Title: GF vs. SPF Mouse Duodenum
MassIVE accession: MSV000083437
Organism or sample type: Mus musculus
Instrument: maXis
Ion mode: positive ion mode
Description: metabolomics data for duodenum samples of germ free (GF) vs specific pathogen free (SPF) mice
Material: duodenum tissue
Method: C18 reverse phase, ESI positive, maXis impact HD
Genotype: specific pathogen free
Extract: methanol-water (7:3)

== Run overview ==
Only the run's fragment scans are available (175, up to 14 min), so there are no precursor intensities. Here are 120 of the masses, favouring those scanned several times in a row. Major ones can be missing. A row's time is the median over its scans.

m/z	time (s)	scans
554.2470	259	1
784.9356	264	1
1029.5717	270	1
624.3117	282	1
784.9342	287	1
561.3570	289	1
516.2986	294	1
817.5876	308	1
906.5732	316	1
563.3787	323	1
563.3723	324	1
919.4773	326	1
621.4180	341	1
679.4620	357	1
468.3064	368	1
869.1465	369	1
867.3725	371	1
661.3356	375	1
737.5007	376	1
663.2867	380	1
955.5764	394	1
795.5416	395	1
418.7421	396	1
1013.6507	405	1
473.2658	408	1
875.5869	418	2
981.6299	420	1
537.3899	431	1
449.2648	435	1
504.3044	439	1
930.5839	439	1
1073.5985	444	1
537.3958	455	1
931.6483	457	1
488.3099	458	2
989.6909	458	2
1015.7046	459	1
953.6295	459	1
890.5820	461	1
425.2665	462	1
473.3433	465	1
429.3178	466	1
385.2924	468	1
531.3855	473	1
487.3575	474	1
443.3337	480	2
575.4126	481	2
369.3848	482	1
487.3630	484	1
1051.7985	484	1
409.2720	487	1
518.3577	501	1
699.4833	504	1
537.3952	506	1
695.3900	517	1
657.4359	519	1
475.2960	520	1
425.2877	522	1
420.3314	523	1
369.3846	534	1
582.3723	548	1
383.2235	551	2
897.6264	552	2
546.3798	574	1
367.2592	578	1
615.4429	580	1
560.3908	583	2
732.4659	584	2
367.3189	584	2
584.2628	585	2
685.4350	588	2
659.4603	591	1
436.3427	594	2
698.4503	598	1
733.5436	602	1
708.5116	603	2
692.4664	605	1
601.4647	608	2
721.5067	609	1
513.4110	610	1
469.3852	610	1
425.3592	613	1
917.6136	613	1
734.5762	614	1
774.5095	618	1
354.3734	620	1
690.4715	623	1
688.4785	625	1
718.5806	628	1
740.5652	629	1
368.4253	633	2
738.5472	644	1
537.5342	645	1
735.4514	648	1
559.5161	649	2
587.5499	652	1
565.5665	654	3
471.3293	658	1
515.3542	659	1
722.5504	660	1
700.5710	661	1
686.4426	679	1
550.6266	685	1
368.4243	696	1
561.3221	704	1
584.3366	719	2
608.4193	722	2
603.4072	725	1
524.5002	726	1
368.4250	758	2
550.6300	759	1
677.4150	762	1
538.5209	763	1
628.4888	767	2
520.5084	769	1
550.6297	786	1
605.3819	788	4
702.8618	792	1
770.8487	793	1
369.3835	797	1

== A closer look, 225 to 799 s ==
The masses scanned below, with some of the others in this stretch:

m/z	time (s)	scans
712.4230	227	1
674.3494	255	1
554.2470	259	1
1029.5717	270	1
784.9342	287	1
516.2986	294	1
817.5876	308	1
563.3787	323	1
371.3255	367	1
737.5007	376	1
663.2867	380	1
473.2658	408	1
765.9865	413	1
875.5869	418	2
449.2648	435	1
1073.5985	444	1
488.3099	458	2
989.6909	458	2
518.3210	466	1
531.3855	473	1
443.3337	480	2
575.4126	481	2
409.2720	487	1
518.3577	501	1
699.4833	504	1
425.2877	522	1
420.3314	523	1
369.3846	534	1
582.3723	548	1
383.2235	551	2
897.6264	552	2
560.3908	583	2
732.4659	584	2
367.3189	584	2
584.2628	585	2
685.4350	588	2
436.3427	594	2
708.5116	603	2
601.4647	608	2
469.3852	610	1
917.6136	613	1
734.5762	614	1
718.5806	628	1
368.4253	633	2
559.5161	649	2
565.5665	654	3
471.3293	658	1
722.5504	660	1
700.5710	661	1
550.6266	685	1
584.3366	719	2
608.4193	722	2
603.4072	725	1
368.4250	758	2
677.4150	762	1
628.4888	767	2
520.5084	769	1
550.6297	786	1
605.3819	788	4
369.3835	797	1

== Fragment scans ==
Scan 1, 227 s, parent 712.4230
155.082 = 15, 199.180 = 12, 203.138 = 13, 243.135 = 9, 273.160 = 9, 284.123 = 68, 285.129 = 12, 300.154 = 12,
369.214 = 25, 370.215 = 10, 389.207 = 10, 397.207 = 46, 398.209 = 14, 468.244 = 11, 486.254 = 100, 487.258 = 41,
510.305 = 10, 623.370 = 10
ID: Likely formula C33H57N7O10 ([M+H]+, ion C33H58N7O10+).
Assigned peaks: 155.082 C7H11N2O2+ | 199.180 C11H23N2O+ | 273.160 C16H21N2O2+ | 284.123 C12H18N3O5+ | 468.244 C21H34N5O7+ | 486.254 C21H36N5O8+

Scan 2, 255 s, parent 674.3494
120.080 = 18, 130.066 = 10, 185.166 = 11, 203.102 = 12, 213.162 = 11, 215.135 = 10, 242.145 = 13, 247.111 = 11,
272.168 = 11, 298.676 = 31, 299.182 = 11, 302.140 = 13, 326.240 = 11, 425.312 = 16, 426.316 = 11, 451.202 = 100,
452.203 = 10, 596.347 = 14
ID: Small ions: 130.066 C9H8N+, 120.080 C8H10N+. Formula: undetermined. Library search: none.

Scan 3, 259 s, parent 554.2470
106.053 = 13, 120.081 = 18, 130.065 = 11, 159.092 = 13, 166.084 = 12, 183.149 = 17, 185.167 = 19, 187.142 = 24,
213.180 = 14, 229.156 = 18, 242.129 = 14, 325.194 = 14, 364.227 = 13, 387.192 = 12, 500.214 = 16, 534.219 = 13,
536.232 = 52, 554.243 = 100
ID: Precursor loses 3 H2O to 500.214. Small ions: 130.065 C9H8N+, 120.081 C8H10N+. Formula: undetermined. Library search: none.

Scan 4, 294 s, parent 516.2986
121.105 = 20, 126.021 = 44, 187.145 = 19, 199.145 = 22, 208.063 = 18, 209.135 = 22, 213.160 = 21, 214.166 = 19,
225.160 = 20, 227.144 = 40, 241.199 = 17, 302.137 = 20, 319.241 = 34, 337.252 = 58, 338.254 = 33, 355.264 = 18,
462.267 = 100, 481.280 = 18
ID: [M+H]+ of C26H45NO7S; a weak lead is Taurocholic acid, CC(CCC(=O)NCCS(=O)(=O)O)C1CCC2C3C(O)CC4CC(O)CCC4(C)C3CC(O)C12C or something close to it. Class: Steroids and steroid derivatives.
Assigned peaks: 208.063 C7H14NO4S+ | 209.135 C13H21S+ | 241.199 C15H29S+ | 302.137 C14H22O7+• | 319.241 C24H31+ | 337.252 C24H33O+ | 338.254 C16H36NO6+ | 355.264 C24H35O2+ | 462.267 C26H40NO4S+ (loss of 3 H2O)

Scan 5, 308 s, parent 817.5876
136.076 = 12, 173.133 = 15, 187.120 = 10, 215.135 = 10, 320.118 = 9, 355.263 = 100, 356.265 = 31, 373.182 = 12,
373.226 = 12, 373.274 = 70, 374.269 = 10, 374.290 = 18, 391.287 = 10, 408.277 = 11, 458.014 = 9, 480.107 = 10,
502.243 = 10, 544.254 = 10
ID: Small ions: 173.133 C13H17+, 136.076 C8H10NO+. Formula: undetermined. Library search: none.

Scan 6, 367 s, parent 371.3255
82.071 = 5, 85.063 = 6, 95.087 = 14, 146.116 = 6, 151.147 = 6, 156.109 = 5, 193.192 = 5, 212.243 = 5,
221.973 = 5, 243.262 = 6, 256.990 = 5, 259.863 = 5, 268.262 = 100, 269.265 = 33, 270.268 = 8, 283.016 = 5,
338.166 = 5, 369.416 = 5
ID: Best ion formula, uncertain: C21H43N2O3+.

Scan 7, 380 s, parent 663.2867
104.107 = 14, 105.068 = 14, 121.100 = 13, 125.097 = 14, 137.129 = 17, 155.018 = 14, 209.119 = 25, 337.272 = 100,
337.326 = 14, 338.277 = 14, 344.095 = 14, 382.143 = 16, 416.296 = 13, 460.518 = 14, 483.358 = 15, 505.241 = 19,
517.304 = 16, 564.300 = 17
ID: Small ions: 125.097 C8H13O+, 104.107 C5H14NO+. Formula: undetermined. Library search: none.

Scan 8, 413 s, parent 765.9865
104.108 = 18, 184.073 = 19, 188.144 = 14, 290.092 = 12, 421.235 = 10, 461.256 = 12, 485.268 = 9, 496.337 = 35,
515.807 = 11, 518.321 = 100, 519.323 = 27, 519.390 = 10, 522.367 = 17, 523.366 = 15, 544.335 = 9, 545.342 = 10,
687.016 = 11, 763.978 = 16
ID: Formula: undetermined. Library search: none.

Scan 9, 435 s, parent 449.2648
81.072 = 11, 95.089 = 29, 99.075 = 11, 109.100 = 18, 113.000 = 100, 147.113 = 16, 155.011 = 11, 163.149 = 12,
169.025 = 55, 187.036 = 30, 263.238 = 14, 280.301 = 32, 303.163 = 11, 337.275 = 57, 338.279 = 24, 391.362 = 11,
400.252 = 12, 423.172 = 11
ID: Formula: undetermined. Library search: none.

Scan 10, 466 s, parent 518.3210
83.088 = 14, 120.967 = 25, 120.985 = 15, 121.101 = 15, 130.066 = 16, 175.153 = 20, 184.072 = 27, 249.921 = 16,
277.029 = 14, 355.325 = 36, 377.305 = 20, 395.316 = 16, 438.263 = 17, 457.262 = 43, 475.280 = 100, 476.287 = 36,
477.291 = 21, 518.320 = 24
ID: Ion formula C24H50NNaO7P+; adduct and structure open. Class: Glycerophospholipids.
Assigned peaks: 121.101 C9H13+ | 130.066 C9H8N+ | 438.263 C20H41NO7P+ (loss of C4H9Na) | 475.280 C22H45NaO7P+ (loss of C2H5N) | 518.320 C24H50NNaO7P+ precursor

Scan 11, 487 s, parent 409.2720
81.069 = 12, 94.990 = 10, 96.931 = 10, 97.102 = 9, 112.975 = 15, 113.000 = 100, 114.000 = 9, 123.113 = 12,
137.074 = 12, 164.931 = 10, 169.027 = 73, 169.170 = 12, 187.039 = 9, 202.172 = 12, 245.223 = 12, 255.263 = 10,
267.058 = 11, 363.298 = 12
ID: Small ions: 169.170 C10H21N2+, 97.102 C7H13+. Formula: undetermined. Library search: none.

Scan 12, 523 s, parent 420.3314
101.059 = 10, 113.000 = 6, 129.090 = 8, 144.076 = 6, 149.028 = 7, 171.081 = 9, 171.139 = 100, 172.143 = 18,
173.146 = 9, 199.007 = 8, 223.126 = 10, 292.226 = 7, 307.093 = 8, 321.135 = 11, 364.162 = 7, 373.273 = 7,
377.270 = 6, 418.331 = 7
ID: Small ions: 144.076 C5H10N3O2+. Formula: undetermined. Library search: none.

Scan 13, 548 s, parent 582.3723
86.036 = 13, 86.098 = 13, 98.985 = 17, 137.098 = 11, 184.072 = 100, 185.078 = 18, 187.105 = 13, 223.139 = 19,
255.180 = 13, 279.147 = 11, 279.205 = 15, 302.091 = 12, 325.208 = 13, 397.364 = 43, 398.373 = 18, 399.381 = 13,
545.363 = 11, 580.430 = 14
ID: Formula: undetermined. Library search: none.

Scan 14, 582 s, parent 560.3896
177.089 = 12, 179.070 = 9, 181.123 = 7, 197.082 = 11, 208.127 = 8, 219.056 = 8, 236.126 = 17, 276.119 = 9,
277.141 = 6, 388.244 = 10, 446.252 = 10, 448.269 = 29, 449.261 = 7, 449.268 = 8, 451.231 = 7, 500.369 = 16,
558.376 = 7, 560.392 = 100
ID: Precursor loses C2H4O2 to 500.369. Ranked ion formulas (unconfirmed): C28H54N3O8+ 0.11. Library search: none.

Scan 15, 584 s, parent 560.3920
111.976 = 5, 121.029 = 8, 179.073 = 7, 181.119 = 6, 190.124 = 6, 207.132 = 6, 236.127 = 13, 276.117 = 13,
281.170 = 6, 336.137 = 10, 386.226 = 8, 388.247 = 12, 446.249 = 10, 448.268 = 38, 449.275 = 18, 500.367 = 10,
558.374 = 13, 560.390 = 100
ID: Likely formula C31H55NO6 ([M+Na]+, ion C31H55NNaO6+). A better scan would help confirm this.
Assigned peaks: 121.029 C7H5O2+ | 179.073 C13H9N+• | 236.127 C11H19NNaO3+ | 388.247 C21H35NNaO4+ | 446.249 C23H37NNaO6+ | 448.268 C23H39NNaO6+ | 449.275 C23H40NNaO6+• | 560.390 C31H55NNaO6+ precursor

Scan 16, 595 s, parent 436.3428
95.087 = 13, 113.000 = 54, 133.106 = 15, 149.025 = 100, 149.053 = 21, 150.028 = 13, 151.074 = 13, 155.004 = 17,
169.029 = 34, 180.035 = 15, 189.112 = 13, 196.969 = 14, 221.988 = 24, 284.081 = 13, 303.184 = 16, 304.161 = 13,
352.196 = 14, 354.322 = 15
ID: Best ion formula, uncertain: C26H46NO4+. Much of the strong signal is not assigned to this ion.

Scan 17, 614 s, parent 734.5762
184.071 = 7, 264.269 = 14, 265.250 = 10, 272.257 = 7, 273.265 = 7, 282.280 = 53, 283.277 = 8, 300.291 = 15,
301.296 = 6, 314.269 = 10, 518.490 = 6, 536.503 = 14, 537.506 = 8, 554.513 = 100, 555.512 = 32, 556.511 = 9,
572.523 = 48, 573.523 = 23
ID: Likely formula C40H79NO10 ([M+H]+, ion C40H80NO10+). Class: Sphingolipids.
Assigned peaks: 264.269 C18H34N+ | 282.280 C18H36NO+ | 300.291 C18H38NO2+ | 314.269 C18H36NO3+ | 536.503 C34H66NO3+ | 537.506 C38H65O+ | 554.513 C34H68NO4+ | 555.512 C38H67O2+ | 556.511 C37H66NO2+ | 572.523 C34H70NO5+

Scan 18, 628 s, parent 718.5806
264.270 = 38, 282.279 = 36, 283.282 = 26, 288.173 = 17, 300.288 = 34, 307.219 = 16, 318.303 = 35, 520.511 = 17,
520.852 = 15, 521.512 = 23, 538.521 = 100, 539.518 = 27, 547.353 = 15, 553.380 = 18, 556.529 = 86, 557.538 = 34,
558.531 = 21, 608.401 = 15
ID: Likely the lipid HexCer 34:0;O3 (C40H79NO9, [M+H]+).

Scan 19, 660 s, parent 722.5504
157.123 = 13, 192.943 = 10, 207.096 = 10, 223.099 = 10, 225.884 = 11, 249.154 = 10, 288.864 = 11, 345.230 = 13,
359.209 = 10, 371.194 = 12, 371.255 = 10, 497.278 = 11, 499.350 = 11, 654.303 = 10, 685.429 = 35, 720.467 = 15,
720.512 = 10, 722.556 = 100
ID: Ion formula C40H77NNaO8+; adduct and structure open. This ion alone may not settle the call.

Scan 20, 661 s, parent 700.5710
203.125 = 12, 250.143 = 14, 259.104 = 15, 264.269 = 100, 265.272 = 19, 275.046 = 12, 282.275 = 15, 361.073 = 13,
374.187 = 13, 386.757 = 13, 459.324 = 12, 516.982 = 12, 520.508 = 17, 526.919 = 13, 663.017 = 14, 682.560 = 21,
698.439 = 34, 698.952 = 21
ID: hexosylceramide; HexCer 18:1;O2/16:0; C40H77NO8; [M+H]+.
Assigned peaks: 250.143 C14H20NO3+ | 264.269 C18H34N+ | 520.508 C34H66NO2+ | 682.560 C40H76NO7+ (loss of H2O)

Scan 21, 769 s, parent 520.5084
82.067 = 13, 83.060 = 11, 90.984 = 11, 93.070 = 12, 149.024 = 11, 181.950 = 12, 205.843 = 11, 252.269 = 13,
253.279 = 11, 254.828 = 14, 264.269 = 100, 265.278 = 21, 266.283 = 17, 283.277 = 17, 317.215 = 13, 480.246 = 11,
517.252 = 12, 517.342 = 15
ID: ceramide; Cer 18:1;O2/16:0; C34H67NO3; [M+H-H2O]+. Double-bond positions are not determined.
Assigned peaks: 93.070 C7H9+ | 252.269 C17H34N+ | 264.269 C18H34N+

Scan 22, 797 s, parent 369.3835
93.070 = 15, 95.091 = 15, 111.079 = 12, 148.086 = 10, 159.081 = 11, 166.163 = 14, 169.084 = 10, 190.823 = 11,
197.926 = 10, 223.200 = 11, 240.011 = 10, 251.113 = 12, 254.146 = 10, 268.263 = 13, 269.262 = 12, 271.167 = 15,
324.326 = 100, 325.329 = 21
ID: Likely formula C23H48N2O ([M+H]+, ion C23H49N2O+).

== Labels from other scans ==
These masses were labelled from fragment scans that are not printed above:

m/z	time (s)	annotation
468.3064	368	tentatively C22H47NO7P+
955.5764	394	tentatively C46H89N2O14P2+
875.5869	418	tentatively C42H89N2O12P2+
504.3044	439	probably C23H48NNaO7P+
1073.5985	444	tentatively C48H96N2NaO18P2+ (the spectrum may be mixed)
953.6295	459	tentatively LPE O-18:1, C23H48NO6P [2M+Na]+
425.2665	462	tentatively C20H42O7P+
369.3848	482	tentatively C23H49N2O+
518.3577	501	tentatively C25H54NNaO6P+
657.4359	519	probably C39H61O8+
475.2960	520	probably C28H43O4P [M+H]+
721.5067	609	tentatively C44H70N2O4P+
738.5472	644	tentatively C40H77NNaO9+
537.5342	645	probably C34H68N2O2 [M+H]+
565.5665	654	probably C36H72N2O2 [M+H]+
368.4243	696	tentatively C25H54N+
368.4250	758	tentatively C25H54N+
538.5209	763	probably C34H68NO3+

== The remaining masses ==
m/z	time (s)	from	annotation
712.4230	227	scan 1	probably C33H57N7O10 [M+H]+
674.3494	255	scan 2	not assigned
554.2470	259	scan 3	not assigned
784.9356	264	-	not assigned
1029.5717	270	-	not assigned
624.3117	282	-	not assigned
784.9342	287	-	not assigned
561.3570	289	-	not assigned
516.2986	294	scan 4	tentatively Taurocholic acid or an isomer, C26H45NO7S [M+H]+
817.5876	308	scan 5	not assigned
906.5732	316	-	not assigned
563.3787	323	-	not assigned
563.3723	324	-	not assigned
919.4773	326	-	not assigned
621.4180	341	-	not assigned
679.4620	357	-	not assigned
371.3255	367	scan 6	tentatively C21H43N2O3+
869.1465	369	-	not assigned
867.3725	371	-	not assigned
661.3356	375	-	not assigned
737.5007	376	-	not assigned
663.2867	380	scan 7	not assigned
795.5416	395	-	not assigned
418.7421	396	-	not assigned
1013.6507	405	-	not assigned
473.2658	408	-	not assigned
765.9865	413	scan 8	not assigned
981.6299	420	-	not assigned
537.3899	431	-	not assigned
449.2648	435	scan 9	not assigned
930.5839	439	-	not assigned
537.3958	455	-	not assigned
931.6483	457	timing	probably [2M+H]+ of the molecule that gives 953.6295 (tentatively LPE O-18:1)
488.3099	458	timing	probably [M+Na]+ of the molecule that gives 953.6295 (tentatively LPE O-18:1)
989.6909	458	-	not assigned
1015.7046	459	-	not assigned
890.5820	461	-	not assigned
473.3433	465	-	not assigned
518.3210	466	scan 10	C24H50NNaO7P+
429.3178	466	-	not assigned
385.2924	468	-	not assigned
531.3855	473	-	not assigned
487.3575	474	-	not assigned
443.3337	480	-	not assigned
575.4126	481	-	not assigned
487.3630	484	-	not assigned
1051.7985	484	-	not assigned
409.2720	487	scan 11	not assigned
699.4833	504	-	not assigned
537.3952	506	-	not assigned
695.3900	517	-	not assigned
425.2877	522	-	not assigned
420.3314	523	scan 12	not assigned
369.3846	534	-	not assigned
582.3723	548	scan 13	not assigned
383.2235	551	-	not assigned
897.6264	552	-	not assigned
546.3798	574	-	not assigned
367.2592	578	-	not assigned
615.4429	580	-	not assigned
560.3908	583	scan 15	probably C31H55NO6 [M+Na]+
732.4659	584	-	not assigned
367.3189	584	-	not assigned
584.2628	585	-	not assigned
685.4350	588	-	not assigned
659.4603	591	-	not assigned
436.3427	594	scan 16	tentatively C26H46NO4+ (the spectrum may be mixed)
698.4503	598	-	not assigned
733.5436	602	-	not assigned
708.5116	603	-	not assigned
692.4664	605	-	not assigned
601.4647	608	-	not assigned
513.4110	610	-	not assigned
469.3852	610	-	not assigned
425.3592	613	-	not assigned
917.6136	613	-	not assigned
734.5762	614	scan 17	probably C40H79NO10 [M+H]+
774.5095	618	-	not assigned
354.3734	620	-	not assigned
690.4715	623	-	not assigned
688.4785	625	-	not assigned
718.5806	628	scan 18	likely HexCer 34:0;O3, C40H79NO9 [M+H]+
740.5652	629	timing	probably [M+Na]+ of the molecule that gives 718.5806 (likely HexCer 34:0;O3)
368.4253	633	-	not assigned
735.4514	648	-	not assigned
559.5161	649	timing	probably [M+Na]+ of the molecule that gives 537.5342 (C34H68N2O2)
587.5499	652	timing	probably [M+Na]+ of the molecule that gives 565.5665 (C36H72N2O2)
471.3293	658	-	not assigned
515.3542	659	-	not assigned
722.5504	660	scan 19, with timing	probably [M+Na]+ of the molecule that gives 700.5710 (HexCer 18:1;O2/16:0)
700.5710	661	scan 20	HexCer 18:1;O2/16:0, C40H77NO8 [M+H]+
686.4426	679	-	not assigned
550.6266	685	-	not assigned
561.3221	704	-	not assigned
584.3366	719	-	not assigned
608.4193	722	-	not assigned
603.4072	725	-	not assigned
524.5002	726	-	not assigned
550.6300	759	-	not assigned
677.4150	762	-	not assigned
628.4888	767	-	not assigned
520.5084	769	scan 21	Cer 18:1;O2/16:0, C34H67NO3 [M+H-H2O]+
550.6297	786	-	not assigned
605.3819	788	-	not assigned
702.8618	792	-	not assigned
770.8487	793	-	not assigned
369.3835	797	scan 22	probably C23H48N2O [M+H]+

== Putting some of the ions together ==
- At 459 s, 3 masses probably come from one molecule, tentatively LPE O-18:1 (C23H48NO6P): 953.6295 [2M+Na]+, 488.3099 [M+Na]+ and 931.6483 [2M+H]+.
- At 628 s, 2 masses probably come from one molecule, likely HexCer 34:0;O3 (C40H79NO9): 718.5806 [M+H]+ and 740.5652 [M+Na]+.
- At 645 s, 2 masses probably come from one molecule, C34H68N2O2: 537.5342 [M+H]+ and 559.5161 [M+Na]+.
- At 654 s, 2 masses probably come from one molecule, C36H72N2O2: 565.5665 [M+H]+ and 587.5499 [M+Na]+.
- At 661 s, 2 masses probably come from one molecule, HexCer 18:1;O2/16:0 (C40H77NO8): 700.5710 [M+H]+ and 722.5504 [M+Na]+.